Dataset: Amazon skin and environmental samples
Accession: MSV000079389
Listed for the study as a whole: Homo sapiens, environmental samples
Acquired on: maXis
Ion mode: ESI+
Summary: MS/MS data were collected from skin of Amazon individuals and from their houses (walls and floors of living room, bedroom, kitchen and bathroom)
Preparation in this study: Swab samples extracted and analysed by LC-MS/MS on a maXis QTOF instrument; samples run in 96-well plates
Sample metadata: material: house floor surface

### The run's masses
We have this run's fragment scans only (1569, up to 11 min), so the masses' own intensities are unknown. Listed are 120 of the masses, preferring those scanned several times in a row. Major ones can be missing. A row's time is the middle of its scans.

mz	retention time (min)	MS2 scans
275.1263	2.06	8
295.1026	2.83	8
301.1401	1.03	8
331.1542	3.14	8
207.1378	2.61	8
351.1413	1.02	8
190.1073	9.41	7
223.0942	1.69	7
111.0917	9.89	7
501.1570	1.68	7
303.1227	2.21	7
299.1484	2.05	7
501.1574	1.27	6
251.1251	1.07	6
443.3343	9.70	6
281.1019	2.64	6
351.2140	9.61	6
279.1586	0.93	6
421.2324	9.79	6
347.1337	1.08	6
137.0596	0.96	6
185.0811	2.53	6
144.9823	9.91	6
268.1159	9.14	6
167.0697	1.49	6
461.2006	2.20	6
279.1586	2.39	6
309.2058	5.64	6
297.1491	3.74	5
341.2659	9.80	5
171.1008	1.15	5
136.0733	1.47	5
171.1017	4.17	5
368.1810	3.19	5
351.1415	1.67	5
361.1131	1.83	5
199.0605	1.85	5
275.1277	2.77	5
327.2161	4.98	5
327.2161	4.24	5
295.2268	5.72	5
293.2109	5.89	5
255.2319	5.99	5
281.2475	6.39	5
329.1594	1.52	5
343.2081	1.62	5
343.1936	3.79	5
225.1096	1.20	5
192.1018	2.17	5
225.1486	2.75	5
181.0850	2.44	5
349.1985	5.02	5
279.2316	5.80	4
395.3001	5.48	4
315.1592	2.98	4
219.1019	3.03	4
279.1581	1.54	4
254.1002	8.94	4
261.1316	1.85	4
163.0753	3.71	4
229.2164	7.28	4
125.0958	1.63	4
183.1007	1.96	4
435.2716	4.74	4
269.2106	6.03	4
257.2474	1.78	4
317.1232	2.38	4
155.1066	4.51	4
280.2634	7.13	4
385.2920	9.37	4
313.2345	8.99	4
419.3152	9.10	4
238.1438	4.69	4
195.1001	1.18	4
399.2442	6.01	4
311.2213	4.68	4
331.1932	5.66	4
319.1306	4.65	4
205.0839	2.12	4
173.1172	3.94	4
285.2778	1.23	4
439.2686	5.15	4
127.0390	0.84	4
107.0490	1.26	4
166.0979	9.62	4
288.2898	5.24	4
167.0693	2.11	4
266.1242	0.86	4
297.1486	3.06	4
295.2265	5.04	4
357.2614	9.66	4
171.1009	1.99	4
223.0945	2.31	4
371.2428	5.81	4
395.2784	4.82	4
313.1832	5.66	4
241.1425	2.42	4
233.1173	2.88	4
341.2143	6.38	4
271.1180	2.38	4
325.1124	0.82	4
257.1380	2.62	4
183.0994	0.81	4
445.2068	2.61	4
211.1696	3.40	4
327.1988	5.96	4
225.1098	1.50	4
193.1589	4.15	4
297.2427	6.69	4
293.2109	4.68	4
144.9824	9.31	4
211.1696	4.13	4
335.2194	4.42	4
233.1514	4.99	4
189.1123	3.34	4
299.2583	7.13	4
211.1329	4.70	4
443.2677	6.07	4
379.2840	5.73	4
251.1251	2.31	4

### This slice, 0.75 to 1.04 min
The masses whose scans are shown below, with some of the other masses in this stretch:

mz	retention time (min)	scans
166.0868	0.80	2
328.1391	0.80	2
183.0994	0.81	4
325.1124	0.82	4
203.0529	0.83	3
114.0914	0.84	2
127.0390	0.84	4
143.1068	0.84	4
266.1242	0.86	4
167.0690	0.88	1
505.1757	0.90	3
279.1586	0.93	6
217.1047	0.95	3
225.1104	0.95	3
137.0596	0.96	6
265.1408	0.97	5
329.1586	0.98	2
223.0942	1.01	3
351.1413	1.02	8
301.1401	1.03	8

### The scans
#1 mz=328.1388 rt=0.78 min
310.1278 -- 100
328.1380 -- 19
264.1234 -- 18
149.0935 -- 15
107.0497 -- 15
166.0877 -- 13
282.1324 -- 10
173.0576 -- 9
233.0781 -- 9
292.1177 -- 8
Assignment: C15H22NO7+; most likely C15H21NO7 as [M+H]+. No structure assigned. Confidence 0.77.
Peaks:
  107.0497 C7H7O+
  264.1234 C14H18NO4+
  282.1324 C14H20NO5+
  292.1177 C15H18NO5+
  310.1278 C15H20NO6+

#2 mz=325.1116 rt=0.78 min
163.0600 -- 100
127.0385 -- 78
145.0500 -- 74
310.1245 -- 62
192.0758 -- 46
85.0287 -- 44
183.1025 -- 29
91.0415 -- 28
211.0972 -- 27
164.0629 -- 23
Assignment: Best ion formula, uncertain: C12H21O10+. A better scan would help confirm this. Much of the strong signal is not assigned to this ion.

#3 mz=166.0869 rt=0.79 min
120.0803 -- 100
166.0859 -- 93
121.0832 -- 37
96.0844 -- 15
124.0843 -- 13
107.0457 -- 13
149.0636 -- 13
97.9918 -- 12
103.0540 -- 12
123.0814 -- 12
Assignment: C9H12NO2+; most likely C9H11NO2 as [M+H]+. No structure assigned.

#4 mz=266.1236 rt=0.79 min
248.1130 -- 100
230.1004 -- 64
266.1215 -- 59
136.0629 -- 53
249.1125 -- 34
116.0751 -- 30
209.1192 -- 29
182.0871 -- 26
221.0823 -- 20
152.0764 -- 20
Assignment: Neutral losses: H2O to 248.1130.

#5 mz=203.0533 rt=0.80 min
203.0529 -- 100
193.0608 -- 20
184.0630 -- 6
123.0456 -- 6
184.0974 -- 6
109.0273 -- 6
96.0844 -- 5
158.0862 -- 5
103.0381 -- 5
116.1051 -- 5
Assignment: By mass alone: 103.0381 C4H7O3+.

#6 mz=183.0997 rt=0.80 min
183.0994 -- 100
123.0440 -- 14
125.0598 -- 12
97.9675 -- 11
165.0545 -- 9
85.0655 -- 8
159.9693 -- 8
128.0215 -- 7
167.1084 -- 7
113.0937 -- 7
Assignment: Best ion formula, uncertain: C6H11N6O+. A better scan would help confirm this.

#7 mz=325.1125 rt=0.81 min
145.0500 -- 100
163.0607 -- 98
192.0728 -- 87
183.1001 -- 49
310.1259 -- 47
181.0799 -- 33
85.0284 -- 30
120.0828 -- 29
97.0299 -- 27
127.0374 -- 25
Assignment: Best ion formula, uncertain: C12H21O10+. Much of the strong signal is not assigned to this ion.

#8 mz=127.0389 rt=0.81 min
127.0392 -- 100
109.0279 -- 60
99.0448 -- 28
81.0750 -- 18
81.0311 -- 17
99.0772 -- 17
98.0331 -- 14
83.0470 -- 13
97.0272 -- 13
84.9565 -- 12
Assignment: Ion formula C6H7O3+; adduct and structure open. A better scan would help confirm this.

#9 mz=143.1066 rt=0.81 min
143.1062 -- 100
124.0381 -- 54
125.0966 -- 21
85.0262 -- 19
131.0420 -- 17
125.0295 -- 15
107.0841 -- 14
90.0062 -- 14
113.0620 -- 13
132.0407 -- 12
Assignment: Ion formula C8H15O2+; adduct and structure open. Much of the strong signal is not assigned to this ion.

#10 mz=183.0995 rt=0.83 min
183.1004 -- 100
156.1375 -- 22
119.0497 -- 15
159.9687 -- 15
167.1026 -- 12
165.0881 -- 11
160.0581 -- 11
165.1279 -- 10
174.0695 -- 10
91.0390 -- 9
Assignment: Neutral losses: H2O to 165.0881. By mass alone: 91.0390 C3H7O3+.

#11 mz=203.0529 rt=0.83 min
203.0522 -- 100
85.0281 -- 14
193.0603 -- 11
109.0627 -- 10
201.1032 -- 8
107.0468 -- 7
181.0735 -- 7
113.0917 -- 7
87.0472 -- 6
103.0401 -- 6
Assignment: Best ion formula, uncertain: C6H12NaO6+.

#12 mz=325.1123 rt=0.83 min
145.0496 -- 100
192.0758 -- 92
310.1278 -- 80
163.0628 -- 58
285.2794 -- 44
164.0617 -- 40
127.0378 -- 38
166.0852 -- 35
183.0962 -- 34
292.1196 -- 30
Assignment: Best ion formula, uncertain: C12H21O10+. Much of the strong signal is not assigned to this ion.

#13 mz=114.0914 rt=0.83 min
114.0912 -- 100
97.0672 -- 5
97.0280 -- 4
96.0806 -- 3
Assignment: C6H12NO+; most likely C6H11NO as [M+H]+. No structure assigned.

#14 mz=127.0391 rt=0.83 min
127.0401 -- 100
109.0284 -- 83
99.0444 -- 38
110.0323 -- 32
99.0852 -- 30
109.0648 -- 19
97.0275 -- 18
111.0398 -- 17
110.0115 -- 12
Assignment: Ion formula C6H7O3+; adduct and structure open. Confidence 0.98.
Peaks:
  97.0275 C5H5O2+
  99.0444 C5H7O2+
  109.0284 C6H5O2+
  127.0401 C6H7O3+ precursor

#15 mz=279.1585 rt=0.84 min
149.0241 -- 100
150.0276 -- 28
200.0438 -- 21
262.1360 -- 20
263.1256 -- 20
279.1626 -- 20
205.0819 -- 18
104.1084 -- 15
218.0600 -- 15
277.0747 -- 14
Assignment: Best ion formula, uncertain: C16H23O4+. Much of the strong signal is not assigned to this ion.

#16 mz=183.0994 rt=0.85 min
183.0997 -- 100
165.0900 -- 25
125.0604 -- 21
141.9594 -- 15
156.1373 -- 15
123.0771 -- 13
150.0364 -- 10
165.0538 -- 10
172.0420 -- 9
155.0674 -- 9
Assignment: Best ion formula, uncertain: C8H16NaO3+.

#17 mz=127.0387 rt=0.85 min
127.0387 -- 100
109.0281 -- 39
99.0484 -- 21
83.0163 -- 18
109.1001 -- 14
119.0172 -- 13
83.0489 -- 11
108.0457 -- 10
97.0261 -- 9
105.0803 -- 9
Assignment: Best ion formula, uncertain: C6H7O3+.

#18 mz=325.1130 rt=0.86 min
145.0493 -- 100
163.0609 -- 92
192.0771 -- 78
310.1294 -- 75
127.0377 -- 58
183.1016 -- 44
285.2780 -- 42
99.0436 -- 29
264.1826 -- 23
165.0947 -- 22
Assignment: Best ion formula, uncertain: C12H21O10+. Much of the strong signal is not assigned to this ion.

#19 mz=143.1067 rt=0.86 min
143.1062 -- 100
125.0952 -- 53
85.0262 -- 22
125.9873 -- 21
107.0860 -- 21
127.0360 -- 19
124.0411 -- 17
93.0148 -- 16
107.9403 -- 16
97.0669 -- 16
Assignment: Ion formula C8H15O2+; adduct and structure open.

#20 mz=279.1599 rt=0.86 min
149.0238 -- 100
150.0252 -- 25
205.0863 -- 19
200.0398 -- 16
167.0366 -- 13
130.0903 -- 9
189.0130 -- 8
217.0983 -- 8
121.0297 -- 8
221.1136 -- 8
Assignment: C16H23O4+; most likely C16H22O4 as [M+H]+. No structure assigned. Confidence 0.90.
Candidates for C16H22O4 [M+H]+, with the chance of each:
  Dibutyl phthalate, CCCCOC(=O)c1ccccc1C(=O)OCCCC, p=9%
  Diisobutyl phthalate, CC(C)COC(=O)c1ccccc1C(=O)OCC(C)C, p=4%
  not listed, p=87%
Peaks:
  149.0238 C8H5O3+
  205.0863 C12H13O3+

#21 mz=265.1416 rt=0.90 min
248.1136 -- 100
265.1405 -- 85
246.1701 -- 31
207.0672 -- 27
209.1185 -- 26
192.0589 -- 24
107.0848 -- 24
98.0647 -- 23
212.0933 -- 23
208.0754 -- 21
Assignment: Neutral losses: NH3 to 248.1136. By mass alone: 107.0848 C8H11+.

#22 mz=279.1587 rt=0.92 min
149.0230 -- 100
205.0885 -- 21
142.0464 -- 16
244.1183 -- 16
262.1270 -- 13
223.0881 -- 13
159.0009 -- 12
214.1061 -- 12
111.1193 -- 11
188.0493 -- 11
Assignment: Best ion formula, uncertain: C16H23O4+. Much of the strong signal is not assigned to this ion.

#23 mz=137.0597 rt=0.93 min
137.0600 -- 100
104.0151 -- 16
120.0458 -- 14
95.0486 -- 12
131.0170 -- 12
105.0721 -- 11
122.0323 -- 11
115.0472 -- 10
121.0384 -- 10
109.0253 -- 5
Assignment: C8H9O2+; most likely C8H8O2 as [M+H]+. No structure assigned.

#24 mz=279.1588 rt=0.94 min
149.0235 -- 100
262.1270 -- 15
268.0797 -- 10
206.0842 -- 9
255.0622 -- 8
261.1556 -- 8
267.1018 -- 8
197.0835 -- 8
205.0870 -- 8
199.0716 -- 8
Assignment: Tentatively Dibutyl phthalate, CCCCOC(=O)c1ccccc1C(=O)OCCCC or a related isomer (C16H22O4, [M+H]+). Confidence 0.52.
Candidates for C16H22O4 [M+H]+, with the chance of each:
  Dibutyl phthalate, CCCCOC(=O)c1ccccc1C(=O)OCCCC, p=19%
  Butyl isobutyl phthalate, CCCCOC(=O)c1ccccc1C(=O)OCC(C)C, p=8%
  not listed, p=73%
Peaks:
  149.0235 C8H5O3+
  205.0870 C12H13O3+

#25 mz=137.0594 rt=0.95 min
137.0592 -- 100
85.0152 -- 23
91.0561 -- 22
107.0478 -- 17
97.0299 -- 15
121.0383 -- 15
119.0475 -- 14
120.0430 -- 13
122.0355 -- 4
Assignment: Ion formula C8H9O2+; adduct and structure open. A better scan would help confirm this.

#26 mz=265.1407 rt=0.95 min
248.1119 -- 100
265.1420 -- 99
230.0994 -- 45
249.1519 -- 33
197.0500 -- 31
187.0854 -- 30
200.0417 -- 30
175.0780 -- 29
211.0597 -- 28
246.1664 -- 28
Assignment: Not annotated.

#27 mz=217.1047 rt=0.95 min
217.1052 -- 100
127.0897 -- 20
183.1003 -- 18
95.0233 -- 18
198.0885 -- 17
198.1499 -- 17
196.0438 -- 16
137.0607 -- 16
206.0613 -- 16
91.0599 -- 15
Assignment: By mass alone: 95.0233 C4H3N2O+.

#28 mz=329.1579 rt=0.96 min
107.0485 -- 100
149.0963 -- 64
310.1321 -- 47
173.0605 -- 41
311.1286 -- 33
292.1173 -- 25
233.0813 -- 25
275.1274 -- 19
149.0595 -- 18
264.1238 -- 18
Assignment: Unknown.

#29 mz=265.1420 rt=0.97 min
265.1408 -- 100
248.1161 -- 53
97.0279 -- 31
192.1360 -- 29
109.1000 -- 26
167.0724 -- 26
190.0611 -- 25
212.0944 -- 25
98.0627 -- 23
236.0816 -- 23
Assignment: Neutral losses: NH3 to 248.1161.

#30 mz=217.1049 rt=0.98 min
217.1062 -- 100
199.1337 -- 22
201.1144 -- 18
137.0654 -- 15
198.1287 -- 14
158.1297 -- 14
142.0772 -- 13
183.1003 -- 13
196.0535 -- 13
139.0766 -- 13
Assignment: Unassigned.

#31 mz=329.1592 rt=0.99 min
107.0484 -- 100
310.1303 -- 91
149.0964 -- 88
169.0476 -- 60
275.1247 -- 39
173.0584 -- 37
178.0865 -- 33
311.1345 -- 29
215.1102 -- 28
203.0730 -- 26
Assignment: Neutral losses: C6H12O6 to 149.0964.

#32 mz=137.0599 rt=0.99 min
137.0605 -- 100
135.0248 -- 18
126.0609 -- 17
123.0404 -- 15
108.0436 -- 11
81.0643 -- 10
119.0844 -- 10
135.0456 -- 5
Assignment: Best ion formula, uncertain: C8H9O2+.

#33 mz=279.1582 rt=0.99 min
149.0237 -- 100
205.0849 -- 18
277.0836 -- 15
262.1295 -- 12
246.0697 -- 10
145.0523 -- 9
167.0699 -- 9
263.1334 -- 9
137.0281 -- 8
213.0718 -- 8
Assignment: Tentatively Dibutyl phthalate, CCCCOC(=O)c1ccccc1C(=O)OCCCC or a related isomer (C16H22O4, [M+H]+). Confidence 0.52. Likely class: Benzene and substituted derivatives.
Candidates for C16H22O4 [M+H]+, with the chance of each:
  Dibutyl phthalate, CCCCOC(=O)c1ccccc1C(=O)OCCCC, p=24%
  not listed, p=76%
Peaks:
  149.0237 C8H5O3+
  167.0699 C9H11O3+
  205.0849 C12H13O3+

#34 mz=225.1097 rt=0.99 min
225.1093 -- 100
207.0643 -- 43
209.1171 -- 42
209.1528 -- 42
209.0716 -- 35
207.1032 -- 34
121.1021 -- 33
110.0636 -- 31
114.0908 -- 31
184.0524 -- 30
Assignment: Best ion formula, uncertain: C10H18NaO4+. The call may need more than this one scan. Much of the strong signal is not assigned to this ion.

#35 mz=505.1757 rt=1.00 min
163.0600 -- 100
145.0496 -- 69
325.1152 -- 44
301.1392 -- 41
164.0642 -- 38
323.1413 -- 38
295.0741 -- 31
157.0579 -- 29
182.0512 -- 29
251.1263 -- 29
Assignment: Unassigned.

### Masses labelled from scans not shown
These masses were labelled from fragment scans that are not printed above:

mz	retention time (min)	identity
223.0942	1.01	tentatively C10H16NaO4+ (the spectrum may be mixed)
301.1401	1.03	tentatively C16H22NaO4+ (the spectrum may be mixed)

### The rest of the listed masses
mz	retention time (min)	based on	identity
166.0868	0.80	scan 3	probably C9H11NO2 [M+H]+
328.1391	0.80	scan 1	probably C15H21NO7 [M+H]+
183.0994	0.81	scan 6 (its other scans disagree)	tentatively C6H11N6O+
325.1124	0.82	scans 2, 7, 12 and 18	tentatively C12H21O10+ (the spectrum may be mixed)
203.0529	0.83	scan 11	tentatively C6H12NaO6+
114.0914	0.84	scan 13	probably C6H11NO [M+H]+
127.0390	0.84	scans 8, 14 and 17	probably C6H7O3+
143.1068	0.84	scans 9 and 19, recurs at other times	probably C8H15O2+ (the spectrum may be mixed) (perhaps background, or a peak's tail)
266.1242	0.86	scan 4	no label
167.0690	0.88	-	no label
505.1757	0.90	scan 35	no label
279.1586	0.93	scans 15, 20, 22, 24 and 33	tentatively Dibutyl phthalate or an isomer, C16H22O4 [M+H]+, usually a lab contaminant
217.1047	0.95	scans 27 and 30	no label
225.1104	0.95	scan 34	tentatively C10H18NaO4+ (the spectrum may be mixed)
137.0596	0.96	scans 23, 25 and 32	probably C8H8O2 [M+H]+
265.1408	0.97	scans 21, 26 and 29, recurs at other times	no label (perhaps background, or a peak's tail)
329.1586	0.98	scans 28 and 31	no label
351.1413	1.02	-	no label